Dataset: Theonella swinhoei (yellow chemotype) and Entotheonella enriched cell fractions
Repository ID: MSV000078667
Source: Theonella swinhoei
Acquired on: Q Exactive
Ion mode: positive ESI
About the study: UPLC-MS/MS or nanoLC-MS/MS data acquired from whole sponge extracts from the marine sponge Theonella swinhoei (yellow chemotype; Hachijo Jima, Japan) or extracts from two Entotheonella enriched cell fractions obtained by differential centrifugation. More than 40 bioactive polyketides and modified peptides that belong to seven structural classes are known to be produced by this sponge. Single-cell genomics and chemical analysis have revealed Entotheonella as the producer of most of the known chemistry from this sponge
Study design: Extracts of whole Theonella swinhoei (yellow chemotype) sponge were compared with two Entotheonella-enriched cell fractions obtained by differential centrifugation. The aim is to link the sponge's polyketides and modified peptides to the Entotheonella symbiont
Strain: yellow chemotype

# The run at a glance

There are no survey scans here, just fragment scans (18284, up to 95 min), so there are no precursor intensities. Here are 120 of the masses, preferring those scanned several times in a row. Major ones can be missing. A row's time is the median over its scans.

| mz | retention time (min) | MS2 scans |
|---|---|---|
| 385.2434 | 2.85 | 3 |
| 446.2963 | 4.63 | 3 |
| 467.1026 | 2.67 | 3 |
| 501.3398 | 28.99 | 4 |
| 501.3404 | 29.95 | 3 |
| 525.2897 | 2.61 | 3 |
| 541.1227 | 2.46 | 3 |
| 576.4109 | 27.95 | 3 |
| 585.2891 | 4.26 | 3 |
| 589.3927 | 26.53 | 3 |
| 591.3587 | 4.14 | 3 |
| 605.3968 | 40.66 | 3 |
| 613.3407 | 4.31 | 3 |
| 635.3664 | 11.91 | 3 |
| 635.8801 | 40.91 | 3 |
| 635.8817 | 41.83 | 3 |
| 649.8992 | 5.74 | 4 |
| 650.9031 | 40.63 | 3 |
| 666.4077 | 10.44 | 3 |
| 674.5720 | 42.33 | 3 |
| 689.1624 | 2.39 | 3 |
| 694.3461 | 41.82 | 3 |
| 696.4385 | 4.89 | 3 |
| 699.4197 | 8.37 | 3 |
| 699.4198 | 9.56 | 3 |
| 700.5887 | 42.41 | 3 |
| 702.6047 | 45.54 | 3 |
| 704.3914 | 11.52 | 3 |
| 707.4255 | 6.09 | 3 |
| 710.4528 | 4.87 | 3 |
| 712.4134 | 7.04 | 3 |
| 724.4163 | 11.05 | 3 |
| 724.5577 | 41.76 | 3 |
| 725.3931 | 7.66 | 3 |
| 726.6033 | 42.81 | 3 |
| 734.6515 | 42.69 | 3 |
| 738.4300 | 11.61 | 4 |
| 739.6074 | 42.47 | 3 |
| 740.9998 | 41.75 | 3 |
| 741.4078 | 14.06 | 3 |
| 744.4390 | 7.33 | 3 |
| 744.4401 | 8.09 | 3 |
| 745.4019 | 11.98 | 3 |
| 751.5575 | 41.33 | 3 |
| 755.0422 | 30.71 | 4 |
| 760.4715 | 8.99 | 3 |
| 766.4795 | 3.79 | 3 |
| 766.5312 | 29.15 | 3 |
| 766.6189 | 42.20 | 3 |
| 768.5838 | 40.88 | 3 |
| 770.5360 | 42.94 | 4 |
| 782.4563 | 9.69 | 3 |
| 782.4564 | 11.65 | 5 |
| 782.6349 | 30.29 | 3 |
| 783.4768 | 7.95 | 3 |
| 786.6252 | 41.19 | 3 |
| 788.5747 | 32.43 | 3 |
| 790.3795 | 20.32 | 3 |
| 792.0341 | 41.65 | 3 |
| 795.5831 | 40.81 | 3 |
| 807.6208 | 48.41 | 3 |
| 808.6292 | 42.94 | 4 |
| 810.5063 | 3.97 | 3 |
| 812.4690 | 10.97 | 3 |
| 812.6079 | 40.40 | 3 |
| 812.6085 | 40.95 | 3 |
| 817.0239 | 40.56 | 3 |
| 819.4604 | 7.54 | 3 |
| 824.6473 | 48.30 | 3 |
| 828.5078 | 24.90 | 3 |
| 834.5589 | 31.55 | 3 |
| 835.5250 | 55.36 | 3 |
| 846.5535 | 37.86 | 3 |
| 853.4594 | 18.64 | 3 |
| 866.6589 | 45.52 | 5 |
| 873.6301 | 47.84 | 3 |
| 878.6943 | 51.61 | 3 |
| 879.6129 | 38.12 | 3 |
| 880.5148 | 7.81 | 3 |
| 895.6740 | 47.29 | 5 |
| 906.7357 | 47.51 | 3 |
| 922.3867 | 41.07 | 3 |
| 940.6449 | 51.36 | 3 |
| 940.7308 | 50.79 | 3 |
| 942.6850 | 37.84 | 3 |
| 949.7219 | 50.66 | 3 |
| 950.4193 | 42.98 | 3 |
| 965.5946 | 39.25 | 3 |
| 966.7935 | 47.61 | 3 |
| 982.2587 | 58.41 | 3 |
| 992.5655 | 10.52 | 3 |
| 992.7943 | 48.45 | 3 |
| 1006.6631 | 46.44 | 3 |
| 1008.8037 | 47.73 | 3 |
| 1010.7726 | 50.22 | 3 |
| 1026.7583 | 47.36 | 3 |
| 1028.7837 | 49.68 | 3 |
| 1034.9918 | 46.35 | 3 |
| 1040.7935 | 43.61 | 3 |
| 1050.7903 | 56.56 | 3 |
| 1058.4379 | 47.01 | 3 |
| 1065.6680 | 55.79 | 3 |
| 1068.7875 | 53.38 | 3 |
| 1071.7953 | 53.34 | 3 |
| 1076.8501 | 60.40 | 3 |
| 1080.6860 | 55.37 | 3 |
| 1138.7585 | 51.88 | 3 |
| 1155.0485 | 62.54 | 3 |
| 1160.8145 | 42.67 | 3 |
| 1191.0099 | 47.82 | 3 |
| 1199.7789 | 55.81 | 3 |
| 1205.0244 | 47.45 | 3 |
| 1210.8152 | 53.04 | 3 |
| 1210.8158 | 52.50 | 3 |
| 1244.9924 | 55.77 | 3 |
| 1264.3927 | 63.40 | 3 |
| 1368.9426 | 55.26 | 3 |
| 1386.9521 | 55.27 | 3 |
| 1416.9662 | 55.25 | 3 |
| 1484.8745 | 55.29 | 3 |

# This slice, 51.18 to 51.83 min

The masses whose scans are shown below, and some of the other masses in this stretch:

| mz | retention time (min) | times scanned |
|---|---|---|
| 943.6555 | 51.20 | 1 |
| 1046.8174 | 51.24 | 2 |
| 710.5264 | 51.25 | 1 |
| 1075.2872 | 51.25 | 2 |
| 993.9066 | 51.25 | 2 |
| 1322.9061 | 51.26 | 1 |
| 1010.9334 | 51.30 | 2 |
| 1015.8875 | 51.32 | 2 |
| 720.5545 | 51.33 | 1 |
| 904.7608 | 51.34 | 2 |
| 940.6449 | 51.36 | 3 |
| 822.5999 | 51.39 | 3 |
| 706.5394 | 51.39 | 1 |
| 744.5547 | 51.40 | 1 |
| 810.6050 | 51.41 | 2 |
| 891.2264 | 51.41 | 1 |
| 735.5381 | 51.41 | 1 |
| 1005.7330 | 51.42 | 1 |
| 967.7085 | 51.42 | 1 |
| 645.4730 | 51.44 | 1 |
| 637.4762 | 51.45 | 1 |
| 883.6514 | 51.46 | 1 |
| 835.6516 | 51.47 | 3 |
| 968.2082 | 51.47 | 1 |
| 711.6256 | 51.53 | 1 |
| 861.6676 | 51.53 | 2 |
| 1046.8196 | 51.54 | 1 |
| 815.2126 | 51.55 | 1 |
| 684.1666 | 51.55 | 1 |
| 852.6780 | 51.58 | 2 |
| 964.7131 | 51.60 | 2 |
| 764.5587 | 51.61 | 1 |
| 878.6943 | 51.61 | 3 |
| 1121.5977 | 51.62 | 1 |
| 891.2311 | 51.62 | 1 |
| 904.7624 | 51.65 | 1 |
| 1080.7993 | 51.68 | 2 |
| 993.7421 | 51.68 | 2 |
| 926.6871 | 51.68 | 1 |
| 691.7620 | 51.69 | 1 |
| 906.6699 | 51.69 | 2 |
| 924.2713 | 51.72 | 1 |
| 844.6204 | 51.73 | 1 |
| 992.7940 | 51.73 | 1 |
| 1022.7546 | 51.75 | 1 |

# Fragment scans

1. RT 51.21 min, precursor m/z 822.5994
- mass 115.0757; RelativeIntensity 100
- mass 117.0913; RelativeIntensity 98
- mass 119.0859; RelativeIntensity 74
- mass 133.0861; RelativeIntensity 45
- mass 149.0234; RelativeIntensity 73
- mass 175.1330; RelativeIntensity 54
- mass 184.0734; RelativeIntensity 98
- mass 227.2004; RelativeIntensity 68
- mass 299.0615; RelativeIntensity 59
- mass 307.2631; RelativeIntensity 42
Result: The ion is C47H85NO8P+. (p = 0.90).
Peak assignments: 115.0757: C6H11O2+; 117.0913: C6H13O2+; 119.0859: C9H11+; 175.1330: C9H19O3+; 184.0734: C5H15NO4P+; 227.2004: C14H27O2+; 307.2631: C20H35O2+

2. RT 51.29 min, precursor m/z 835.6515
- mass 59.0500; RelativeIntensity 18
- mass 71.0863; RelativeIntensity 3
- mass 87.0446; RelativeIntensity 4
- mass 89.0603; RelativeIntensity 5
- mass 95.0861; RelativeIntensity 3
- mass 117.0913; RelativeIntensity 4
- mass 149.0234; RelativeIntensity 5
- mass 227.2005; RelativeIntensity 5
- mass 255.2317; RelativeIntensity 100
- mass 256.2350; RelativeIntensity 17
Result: Tentative composition C46H91O12+. Another ion of the same compound would help confirm this. (p = 0.65).
Peak assignments: 59.0500: C3H7O+; 87.0446: C4H7O2+; 227.2005: C14H27O2+; 255.2317: C16H31O2+

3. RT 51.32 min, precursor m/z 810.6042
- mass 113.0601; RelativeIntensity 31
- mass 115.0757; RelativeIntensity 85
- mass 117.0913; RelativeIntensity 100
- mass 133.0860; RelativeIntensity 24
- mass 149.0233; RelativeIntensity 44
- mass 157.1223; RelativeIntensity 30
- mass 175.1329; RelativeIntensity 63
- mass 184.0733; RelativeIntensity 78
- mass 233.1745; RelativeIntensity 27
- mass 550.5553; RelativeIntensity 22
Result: Fragments are those of a phosphatidylcholine. Mass fits PC 38:4, C46H84NO8P, as [M+H]+.
Peak assignments: 113.0601: C6H9O2+; 115.0757: C6H11O2+; 117.0913: C6H13O2+; 157.1223: C9H17O2+; 175.1329: C9H19O3+; 184.0733: C5H15NO4P+; 233.1745: C12H25O4+

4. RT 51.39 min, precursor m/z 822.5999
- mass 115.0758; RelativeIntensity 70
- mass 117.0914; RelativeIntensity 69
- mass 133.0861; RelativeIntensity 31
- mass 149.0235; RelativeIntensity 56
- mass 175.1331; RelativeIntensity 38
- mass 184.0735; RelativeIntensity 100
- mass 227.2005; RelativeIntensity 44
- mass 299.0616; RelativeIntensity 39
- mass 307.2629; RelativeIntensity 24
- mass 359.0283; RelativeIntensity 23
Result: Tentative composition C47H85NO8P+. (p = 0.85). Likely class: Glycerophospholipids. This scan alone may not settle the call.
Peak assignments: 115.0758: C6H11O2+; 117.0914: C6H13O2+; 175.1331: C9H19O3+; 184.0735: C5H15NO4P+; 227.2005: C14H27O2+; 307.2629: C20H35O2+

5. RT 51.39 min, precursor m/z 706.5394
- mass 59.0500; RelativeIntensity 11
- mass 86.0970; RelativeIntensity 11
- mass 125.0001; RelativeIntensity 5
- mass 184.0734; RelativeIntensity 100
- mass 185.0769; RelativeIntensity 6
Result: Lipid: PC 30:0 (C38H76NO8P, [M+H]+).
Peak assignments: 59.0500: C3H7O+; 86.0970: C5H12N+; 125.0001: C2H6O4P+; 184.0734: C5H15NO4P+

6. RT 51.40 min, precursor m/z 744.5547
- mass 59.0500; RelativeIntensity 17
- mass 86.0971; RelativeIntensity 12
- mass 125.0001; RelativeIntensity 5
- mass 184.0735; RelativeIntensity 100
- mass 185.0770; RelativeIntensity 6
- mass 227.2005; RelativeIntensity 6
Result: The ion is C41H79NO8P+. (p = 0.99). Likely class: Glycerophospholipids.
Peak assignments: 59.0500: C3H7O+; 86.0971: C5H12N+; 125.0001: C2H6O4P+; 184.0735: C5H15NO4P+; 227.2005: C14H27O2+

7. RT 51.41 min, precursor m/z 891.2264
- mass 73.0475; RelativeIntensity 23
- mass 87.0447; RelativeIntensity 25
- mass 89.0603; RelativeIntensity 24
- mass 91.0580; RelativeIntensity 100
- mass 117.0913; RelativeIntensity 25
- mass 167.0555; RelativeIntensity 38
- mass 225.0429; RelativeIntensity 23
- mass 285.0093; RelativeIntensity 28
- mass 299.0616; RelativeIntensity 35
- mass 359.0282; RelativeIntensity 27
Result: Fragments with one fitting formula: 89.0603 C4H9O2+, 87.0447 C4H7O2+.

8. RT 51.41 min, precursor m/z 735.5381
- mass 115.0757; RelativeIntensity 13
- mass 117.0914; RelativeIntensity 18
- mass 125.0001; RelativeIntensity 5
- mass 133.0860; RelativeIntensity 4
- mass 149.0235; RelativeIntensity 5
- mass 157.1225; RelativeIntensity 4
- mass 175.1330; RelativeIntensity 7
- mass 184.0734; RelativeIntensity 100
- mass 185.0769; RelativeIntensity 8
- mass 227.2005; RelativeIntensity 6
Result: The ion is C42H76N2O6P+. (p = 0.90).
Peak assignments: 115.0757: C6H11O2+; 117.0914: C6H13O2+; 175.1330: C9H19O3+; 184.0734: C5H15NO4P+; 227.2005: C14H27O2+

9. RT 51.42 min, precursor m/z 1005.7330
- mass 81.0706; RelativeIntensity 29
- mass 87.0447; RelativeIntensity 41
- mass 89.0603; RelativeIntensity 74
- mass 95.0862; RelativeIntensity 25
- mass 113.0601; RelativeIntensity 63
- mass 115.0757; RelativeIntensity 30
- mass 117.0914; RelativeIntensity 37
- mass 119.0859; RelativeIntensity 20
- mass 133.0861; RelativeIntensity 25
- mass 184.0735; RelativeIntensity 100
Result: Fragments with one fitting formula: 89.0603 C4H9O2+, 87.0447 C4H7O2+, 81.0706 C6H9+.

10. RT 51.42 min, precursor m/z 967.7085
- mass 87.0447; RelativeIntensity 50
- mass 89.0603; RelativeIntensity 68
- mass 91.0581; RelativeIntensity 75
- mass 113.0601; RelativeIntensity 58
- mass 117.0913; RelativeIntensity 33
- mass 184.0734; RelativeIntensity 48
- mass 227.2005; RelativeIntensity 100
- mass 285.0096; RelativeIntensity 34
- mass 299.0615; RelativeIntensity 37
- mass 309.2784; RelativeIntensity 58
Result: Fragments with one fitting formula: 89.0603 C4H9O2+, 87.0447 C4H7O2+.

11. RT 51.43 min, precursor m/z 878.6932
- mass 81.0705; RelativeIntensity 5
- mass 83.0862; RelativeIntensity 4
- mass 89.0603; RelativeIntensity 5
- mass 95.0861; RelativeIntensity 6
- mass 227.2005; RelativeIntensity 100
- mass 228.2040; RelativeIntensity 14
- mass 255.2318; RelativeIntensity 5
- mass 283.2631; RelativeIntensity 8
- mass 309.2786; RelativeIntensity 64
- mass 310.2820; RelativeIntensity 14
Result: Likely formula C48H92O12 ([M+NH4]+, ion C48H96NO12+). (p = 0.82).
Ranked candidates for C48H92O12 [M+NH4]+: 21% CCCCCCCCC=CCCCCCCCC(=O)OCCOCCOCCOCCOCCOCCOCCOCCOCCOC(=O)CCCCCCCCCCC (in silico); 79% other
Peak assignments: 81.0705: C6H9+; 83.0862: C6H11+; 95.0861: C7H11+; 227.2005: C14H27O2+; 255.2318: C16H31O2+; 283.2631: C18H35O2+; 309.2786: C20H37O2+

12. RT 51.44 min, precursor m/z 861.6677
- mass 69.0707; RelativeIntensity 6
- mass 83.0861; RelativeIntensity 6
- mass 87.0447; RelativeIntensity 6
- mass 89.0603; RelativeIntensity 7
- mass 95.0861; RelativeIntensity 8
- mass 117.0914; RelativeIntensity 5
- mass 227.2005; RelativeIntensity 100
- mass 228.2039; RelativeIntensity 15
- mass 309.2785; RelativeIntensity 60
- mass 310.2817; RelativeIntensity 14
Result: Comes out with scan 11, and the two masses fit one molecule, C48H92O12, as [M+NH4]+ there and [M+H]+ here. So this ion is probably C48H93O12+.
Peak assignments: 69.0707: C5H9+; 83.0861: C6H11+; 87.0447: C4H7O2+; 95.0861: C7H11+; 117.0914: C6H13O2+; 227.2005: C14H27O2+; 309.2785: C20H37O2+

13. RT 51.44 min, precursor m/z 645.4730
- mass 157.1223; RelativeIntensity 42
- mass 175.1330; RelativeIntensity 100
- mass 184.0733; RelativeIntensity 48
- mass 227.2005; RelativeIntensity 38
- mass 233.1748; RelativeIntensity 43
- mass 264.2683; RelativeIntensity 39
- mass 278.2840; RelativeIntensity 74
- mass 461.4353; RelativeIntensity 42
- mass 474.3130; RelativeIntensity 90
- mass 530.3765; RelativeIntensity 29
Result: Unassigned.

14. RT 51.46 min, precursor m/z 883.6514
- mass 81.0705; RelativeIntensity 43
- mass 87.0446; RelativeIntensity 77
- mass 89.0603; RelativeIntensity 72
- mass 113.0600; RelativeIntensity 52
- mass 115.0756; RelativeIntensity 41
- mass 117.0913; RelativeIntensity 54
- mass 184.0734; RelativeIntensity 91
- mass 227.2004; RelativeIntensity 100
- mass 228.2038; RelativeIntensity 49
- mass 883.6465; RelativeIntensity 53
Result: Fragments with one fitting formula: 89.0603 C4H9O2+, 87.0446 C4H7O2+, 81.0705 C6H9+.

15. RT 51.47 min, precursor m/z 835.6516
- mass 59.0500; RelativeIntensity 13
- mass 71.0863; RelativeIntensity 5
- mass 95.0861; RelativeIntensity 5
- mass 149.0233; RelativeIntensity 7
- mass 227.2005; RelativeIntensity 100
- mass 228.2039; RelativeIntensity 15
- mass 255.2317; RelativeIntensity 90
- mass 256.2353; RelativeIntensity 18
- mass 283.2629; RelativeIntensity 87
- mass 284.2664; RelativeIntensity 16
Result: Tentative composition C46H91O12+. Another ion of the same compound would help confirm this. (p = 0.84).
Peak assignments: 59.0500: C3H7O+; 71.0863: C5H11+; 95.0861: C7H11+; 227.2005: C14H27O2+; 255.2317: C16H31O2+; 283.2629: C18H35O2+

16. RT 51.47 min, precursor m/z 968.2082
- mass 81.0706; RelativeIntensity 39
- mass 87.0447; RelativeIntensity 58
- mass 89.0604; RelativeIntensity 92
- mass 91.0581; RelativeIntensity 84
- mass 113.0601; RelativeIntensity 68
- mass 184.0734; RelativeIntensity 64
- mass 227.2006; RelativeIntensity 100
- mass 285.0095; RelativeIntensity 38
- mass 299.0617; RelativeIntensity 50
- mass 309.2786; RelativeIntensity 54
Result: Fragments with one fitting formula: 89.0604 C4H9O2+, 87.0447 C4H7O2+, 81.0706 C6H9+.

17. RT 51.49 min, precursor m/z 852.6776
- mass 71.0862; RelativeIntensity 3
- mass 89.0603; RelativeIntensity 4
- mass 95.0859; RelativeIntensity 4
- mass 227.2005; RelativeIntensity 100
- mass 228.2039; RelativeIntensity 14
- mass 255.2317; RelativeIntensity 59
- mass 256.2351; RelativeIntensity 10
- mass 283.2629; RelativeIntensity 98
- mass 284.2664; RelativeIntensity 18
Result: Likely formula C46H90O12 ([M+NH4]+, ion C46H94NO12+). (p = 0.94).
Ranked candidates for C46H90O12 [M+NH4]+: 48% CCCCCCCCCCCCCCCC(=O)OCCOCCOCCOCCOCCOCCOCCOCCOCCOC(=O)CCCCCCCCCCC; 6% CCCCCCCCCCCCCC(=O)OCCOCCOCCOCCOCCOCCOCCOCCOCCOC(=O)CCCCCCCCCCCCC (in silico); 46% other
Peak assignments: 227.2005: C14H27O2+; 255.2317: C16H31O2+; 283.2629: C18H35O2+

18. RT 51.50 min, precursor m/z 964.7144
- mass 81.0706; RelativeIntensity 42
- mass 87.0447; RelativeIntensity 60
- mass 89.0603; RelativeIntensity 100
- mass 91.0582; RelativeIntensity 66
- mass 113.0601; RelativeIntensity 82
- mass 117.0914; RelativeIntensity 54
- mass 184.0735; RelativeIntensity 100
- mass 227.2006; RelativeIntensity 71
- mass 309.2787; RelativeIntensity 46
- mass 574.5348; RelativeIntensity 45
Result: Fragments with one fitting formula: 89.0603 C4H9O2+, 87.0447 C4H7O2+, 81.0706 C6H9+.

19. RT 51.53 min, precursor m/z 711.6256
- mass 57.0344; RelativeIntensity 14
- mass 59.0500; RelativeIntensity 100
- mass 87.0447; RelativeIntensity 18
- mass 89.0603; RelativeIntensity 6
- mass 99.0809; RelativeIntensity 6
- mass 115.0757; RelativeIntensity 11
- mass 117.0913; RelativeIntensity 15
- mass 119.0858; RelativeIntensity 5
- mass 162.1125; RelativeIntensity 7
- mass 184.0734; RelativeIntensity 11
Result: Fragments with one fitting formula: 89.0603 C4H9O2+, 87.0447 C4H7O2+, 59.0500 C3H7O+, 57.0344 C3H5O+. Candidate ion formulas, none certain: C42H83N2O6+ 0.09.

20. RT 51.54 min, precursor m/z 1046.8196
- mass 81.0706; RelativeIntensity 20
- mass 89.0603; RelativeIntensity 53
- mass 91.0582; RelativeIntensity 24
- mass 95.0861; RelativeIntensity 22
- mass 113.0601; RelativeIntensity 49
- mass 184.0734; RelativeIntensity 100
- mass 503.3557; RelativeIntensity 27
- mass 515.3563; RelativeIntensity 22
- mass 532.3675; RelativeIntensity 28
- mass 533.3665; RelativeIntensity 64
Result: Fragments with one fitting formula: 89.0603 C4H9O2+, 81.0706 C6H9+.

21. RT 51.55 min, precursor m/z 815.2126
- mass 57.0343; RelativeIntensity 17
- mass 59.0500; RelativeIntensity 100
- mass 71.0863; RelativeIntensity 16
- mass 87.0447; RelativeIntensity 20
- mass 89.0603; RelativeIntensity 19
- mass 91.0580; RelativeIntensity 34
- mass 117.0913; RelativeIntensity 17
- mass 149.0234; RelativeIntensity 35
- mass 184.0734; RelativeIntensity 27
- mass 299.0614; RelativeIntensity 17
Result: Fragments with one fitting formula: 89.0603 C4H9O2+, 87.0447 C4H7O2+, 71.0863 C5H11+, 59.0500 C3H7O+, 57.0343 C3H5O+.

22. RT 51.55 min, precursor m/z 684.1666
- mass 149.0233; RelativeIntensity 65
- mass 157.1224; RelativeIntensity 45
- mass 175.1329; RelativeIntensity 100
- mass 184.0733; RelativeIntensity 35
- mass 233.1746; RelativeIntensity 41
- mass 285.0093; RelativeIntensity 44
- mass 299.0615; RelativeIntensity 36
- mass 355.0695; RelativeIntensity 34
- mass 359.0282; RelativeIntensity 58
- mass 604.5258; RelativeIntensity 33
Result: Likely siloxane background ion. (p = 0.95)

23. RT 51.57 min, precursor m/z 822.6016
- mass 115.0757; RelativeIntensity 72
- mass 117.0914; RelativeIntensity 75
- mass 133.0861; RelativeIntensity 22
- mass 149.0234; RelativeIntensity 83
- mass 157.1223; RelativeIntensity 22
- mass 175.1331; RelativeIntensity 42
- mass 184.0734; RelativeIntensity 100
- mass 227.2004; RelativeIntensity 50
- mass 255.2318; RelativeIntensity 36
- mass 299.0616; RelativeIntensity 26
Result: Precursor ion composition C47H85NO8P+; no structure assigned.
Peak assignments: 115.0757: C6H11O2+; 117.0914: C6H13O2+; 157.1223: C9H17O2+; 175.1331: C9H19O3+; 184.0734: C5H15NO4P+; 227.2004: C14H27O2+; 255.2318: C16H31O2+

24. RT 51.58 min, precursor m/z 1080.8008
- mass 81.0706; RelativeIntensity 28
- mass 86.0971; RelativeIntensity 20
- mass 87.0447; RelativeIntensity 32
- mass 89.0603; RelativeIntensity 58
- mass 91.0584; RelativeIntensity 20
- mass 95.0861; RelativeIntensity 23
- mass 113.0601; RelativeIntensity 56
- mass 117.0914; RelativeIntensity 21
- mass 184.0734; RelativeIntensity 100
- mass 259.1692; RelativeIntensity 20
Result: Fragments with one fitting formula: 89.0603 C4H9O2+, 87.0447 C4H7O2+, 86.0971 C5H12N+, 81.0706 C6H9+.

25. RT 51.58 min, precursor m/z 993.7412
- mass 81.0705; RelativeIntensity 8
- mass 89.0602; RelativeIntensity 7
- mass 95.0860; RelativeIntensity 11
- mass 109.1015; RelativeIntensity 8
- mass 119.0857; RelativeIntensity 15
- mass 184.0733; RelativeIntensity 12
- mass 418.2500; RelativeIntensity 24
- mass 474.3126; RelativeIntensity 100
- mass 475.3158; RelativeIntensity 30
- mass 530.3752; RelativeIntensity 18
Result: Fragments with one fitting formula: 89.0602 C4H9O2+.

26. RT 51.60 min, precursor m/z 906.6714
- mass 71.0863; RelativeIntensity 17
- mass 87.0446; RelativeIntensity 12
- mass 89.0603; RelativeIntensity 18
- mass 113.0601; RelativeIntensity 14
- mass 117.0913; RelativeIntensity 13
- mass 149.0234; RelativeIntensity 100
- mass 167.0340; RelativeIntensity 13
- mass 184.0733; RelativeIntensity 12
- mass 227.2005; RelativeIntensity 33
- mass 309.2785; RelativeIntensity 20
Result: Fragments with one fitting formula: 89.0603 C4H9O2+, 87.0446 C4H7O2+, 71.0863 C5H11+.

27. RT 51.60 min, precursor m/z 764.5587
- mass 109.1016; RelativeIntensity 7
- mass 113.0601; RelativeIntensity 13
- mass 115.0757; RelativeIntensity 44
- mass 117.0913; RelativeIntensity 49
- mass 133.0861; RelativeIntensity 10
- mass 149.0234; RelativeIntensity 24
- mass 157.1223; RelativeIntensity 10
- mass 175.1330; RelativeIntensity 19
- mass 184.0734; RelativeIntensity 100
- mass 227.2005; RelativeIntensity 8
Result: Likely formula C44H78NO7P ([M+H]+, ion C44H79NO7P+). (p = 0.82). Likely class: Glycerophospholipids.
Peak assignments: 109.1016: C8H13+; 113.0601: C6H9O2+; 115.0757: C6H11O2+; 117.0913: C6H13O2+; 157.1223: C9H17O2+; 175.1330: C9H19O3+; 184.0734: C5H15NO4P+; 227.2005: C14H27O2+

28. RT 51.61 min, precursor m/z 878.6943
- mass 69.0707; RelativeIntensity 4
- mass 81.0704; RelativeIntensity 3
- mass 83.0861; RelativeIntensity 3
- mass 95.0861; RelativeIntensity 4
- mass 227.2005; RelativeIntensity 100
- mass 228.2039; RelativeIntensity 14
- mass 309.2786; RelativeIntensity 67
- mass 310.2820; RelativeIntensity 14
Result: Likely formula C48H92O12 ([M+NH4]+, ion C48H96NO12+). (p = 0.82).
Ranked candidates for C48H92O12 [M+NH4]+: 21% CCCCCCCCC=CCCCCCCCC(=O)OCCOCCOCCOCCOCCOCCOCCOCCOCCOC(=O)CCCCCCCCCCC (in silico); 79% other
Peak assignments: 95.0861: C7H11+; 227.2005: C14H27O2+; 309.2786: C20H37O2+

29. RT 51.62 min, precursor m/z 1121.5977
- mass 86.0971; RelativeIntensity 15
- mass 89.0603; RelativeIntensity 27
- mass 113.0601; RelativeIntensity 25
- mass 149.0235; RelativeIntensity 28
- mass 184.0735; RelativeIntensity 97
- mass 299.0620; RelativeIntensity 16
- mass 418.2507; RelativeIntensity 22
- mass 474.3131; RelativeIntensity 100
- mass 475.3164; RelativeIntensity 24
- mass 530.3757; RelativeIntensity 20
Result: Fragments with one fitting formula: 89.0603 C4H9O2+, 86.0971 C5H12N+.

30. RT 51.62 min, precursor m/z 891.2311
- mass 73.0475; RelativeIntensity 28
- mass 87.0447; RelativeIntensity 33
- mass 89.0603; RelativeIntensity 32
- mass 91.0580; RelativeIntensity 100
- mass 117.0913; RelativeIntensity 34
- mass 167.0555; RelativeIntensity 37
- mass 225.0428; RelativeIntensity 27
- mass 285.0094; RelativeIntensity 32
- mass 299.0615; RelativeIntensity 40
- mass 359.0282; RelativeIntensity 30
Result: Fragments with one fitting formula: 89.0603 C4H9O2+, 87.0447 C4H7O2+.

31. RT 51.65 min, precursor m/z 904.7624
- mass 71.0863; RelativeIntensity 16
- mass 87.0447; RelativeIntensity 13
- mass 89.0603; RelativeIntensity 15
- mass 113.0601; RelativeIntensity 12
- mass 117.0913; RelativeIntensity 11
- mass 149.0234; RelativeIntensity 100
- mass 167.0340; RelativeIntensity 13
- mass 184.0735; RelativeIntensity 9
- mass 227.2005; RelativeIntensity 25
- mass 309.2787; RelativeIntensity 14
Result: Fragments with one fitting formula: 89.0603 C4H9O2+, 87.0447 C4H7O2+, 71.0863 C5H11+.

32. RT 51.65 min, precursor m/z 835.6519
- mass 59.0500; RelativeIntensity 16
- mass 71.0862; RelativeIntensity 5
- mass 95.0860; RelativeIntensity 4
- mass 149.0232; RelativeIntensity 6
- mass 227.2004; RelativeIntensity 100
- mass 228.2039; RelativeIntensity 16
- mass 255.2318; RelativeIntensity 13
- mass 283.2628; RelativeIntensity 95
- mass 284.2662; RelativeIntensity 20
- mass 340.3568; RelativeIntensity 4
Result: Tentative composition C46H91O12+. Another ion of the same compound would help confirm this. (p = 0.80).
Peak assignments: 59.0500: C3H7O+; 71.0862: C5H11+; 95.0860: C7H11+; 227.2004: C14H27O2+; 255.2318: C16H31O2+; 283.2628: C18H35O2+

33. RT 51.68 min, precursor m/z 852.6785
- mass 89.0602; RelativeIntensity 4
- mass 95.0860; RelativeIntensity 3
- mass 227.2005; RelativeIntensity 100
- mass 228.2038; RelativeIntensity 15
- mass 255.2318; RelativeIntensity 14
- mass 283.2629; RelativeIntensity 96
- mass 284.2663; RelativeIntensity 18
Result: Likely formula C46H90O12 ([M+NH4]+, ion C46H94NO12+). (p = 0.87). Likely class: Glycerolipids. This scan alone may not settle the call.
Ranked candidates for C46H90O12 [M+NH4]+: 39% CCCCCCCCCCCCCCCC(=O)OCCOCCOCCOCCOCCOCCOCCOCCOCCOC(=O)CCCCCCCCCCC; 5% CCCCCCCCCCCCCC(=O)OCCOCCOCCOCCOCCOCCOCCOCCOCCOC(=O)CCCCCCCCCCCCC (in silico); 56% other
Peak assignments: 227.2005: C14H27O2+; 255.2318: C16H31O2+; 283.2629: C18H35O2+

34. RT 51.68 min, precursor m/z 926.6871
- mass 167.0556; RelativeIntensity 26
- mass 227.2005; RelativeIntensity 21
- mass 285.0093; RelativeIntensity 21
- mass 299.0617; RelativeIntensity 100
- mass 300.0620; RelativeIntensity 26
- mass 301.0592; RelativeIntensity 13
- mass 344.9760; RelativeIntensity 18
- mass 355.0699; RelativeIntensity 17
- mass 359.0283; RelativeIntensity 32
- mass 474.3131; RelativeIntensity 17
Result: Likely siloxane background ion. (p = 0.95)

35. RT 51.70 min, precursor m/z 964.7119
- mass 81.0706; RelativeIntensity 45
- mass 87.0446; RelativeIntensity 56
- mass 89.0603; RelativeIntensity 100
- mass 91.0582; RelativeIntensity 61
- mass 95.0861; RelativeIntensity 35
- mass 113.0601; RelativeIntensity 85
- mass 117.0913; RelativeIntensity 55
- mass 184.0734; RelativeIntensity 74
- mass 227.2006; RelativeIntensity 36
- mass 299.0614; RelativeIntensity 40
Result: Fragments with one fitting formula: 89.0603 C4H9O2+, 87.0446 C4H7O2+, 81.0706 C6H9+.

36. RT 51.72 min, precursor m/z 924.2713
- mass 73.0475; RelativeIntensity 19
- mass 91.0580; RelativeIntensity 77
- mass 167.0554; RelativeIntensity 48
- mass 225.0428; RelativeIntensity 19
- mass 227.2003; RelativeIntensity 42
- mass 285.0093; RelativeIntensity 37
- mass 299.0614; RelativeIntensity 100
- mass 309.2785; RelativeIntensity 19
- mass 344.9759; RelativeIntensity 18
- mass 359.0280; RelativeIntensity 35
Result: Likely siloxane background ion. (p = 0.95)

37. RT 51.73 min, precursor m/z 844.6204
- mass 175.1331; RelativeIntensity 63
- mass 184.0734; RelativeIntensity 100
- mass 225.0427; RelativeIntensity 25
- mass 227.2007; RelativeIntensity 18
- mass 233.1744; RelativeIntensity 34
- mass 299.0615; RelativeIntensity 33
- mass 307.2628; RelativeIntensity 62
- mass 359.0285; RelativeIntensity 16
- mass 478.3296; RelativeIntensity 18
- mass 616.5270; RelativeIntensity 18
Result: [M+H]+ of PC O-42:8, C50H86NO7P (rule-based lipid annotation).
Peak assignments: 175.1331: C9H19O3+; 184.0734: C5H15NO4P+; 227.2007: C14H27O2+; 233.1744: C12H25O4+; 307.2628: C20H35O2+

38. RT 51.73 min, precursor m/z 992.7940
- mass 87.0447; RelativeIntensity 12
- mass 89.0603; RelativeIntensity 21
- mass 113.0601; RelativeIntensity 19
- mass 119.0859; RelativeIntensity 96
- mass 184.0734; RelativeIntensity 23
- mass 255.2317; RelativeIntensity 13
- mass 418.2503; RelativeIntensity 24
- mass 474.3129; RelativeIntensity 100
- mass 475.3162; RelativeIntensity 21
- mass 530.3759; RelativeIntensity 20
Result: Fragments with one fitting formula: 89.0603 C4H9O2+, 87.0447 C4H7O2+.

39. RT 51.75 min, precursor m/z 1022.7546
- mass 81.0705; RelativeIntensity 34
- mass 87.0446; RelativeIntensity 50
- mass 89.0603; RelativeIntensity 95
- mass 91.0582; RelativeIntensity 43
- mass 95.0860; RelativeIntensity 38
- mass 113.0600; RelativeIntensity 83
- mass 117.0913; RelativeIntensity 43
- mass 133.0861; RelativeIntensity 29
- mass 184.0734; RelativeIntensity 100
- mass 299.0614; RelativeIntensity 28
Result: Fragments with one fitting formula: 89.0603 C4H9O2+, 87.0446 C4H7O2+, 81.0705 C6H9+.

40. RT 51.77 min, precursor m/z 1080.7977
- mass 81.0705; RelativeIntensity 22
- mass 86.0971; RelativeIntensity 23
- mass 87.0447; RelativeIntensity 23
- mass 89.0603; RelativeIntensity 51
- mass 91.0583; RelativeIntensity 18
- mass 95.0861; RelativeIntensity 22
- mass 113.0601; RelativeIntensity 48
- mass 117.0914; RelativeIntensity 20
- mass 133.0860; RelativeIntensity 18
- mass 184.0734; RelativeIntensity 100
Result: Fragments with one fitting formula: 89.0603 C4H9O2+, 87.0447 C4H7O2+, 86.0971 C5H12N+, 81.0705 C6H9+.

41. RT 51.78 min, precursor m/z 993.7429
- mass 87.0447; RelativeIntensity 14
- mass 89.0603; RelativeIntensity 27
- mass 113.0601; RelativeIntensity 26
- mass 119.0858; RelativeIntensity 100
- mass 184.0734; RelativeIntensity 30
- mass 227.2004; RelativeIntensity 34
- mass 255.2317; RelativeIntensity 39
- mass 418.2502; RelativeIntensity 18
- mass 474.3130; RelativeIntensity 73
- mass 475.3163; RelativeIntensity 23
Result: Fragments with one fitting formula: 89.0603 C4H9O2+, 87.0447 C4H7O2+.

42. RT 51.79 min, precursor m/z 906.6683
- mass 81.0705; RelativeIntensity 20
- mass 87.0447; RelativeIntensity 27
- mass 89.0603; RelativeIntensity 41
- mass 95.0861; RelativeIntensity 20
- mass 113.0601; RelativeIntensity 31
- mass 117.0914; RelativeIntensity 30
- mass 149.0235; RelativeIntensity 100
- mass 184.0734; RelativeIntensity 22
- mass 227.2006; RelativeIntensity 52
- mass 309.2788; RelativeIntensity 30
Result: Fragments with one fitting formula: 89.0603 C4H9O2+, 87.0447 C4H7O2+, 81.0705 C6H9+.

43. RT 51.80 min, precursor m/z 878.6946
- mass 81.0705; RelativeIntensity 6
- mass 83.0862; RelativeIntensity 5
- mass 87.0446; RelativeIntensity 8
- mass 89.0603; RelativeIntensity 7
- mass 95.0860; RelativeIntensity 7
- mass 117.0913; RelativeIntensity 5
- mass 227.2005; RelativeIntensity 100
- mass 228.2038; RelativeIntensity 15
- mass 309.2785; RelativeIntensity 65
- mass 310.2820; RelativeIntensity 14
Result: Likely formula C48H92O12 ([M+NH4]+, ion C48H96NO12+). (p = 0.82).
Ranked candidates for C48H92O12 [M+NH4]+: 21% CCCCCCCCC=CCCCCCCCC(=O)OCCOCCOCCOCCOCCOCCOCCOCCOCCOC(=O)CCCCCCCCCCC (in silico); 79% other
Peak assignments: 81.0705: C6H9+; 83.0862: C6H11+; 87.0446: C4H7O2+; 95.0860: C7H11+; 117.0913: C6H13O2+; 227.2005: C14H27O2+; 309.2785: C20H37O2+

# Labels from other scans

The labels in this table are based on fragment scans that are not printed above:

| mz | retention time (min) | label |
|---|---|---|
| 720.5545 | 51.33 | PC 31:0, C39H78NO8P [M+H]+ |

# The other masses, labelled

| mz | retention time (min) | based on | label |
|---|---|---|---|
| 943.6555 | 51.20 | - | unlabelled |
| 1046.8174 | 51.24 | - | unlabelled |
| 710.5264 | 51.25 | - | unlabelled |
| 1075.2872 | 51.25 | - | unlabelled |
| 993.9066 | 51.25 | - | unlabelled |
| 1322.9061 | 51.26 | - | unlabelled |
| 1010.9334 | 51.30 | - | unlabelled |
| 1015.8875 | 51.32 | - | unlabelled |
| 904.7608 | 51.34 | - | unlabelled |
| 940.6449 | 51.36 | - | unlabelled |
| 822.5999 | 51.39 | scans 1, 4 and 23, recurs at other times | C47H85NO8P+ (perhaps background, or a peak's tail) |
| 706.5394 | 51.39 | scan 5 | PC 30:0, C38H76NO8P [M+H]+ |
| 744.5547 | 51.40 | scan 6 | C41H79NO8P+ |
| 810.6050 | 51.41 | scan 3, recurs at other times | PC 38:4, C46H84NO8P [M+H]+ (perhaps background, or a peak's tail) |
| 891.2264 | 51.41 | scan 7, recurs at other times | unlabelled (perhaps background, or a peak's tail) |
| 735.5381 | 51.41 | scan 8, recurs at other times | C42H76N2O6P+ (perhaps background, or a peak's tail) |
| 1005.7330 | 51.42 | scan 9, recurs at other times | unlabelled (perhaps background, or a peak's tail) |
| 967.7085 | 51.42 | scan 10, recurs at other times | unlabelled (perhaps background, or a peak's tail) |
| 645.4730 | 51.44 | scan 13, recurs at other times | unlabelled (perhaps background, or a peak's tail) |
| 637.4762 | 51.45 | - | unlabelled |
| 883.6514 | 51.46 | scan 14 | unlabelled |
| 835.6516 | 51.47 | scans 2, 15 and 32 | tentatively C46H91O12+ |
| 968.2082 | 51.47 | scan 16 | unlabelled |
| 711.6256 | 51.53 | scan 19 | unlabelled |
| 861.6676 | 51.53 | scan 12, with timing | probably [M+H]+ of the molecule that gives 878.6943 (C48H92O12) |
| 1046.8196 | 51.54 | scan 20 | unlabelled |
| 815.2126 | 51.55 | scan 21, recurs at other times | unlabelled (perhaps background, or a peak's tail) |
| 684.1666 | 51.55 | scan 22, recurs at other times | probably a siloxane background ion (perhaps background, or a peak's tail) |
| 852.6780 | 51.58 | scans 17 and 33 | probably C46H90O12 [M+NH4]+ |
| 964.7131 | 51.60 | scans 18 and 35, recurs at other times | unlabelled (perhaps background, or a peak's tail) |
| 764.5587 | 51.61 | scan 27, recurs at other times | probably C44H78NO7P [M+H]+ (perhaps background, or a peak's tail) |
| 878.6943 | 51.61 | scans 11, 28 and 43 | probably C48H92O12 [M+NH4]+ |
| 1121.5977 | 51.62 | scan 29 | unlabelled |
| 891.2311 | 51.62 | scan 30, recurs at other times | unlabelled (perhaps background, or a peak's tail) |
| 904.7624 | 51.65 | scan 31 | unlabelled |
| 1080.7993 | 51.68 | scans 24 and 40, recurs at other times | unlabelled (perhaps background, or a peak's tail) |
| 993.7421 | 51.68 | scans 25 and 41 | unlabelled |
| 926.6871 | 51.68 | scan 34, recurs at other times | probably a siloxane background ion (perhaps background, or a peak's tail) |
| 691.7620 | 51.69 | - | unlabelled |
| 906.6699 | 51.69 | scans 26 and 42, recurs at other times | unlabelled (perhaps background, or a peak's tail) |
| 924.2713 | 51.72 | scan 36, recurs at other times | probably a siloxane background ion (perhaps background, or a peak's tail) |
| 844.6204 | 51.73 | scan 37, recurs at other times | PC O-42:8, C50H86NO7P [M+H]+ (perhaps background, or a peak's tail) |
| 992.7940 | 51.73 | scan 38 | unlabelled |
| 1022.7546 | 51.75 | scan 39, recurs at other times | unlabelled (perhaps background, or a peak's tail) |

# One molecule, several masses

- At 51.61 min, 2 masses probably come from one molecule, C48H92O12: 878.6943 [M+NH4]+ and 861.6676 [M+H]+.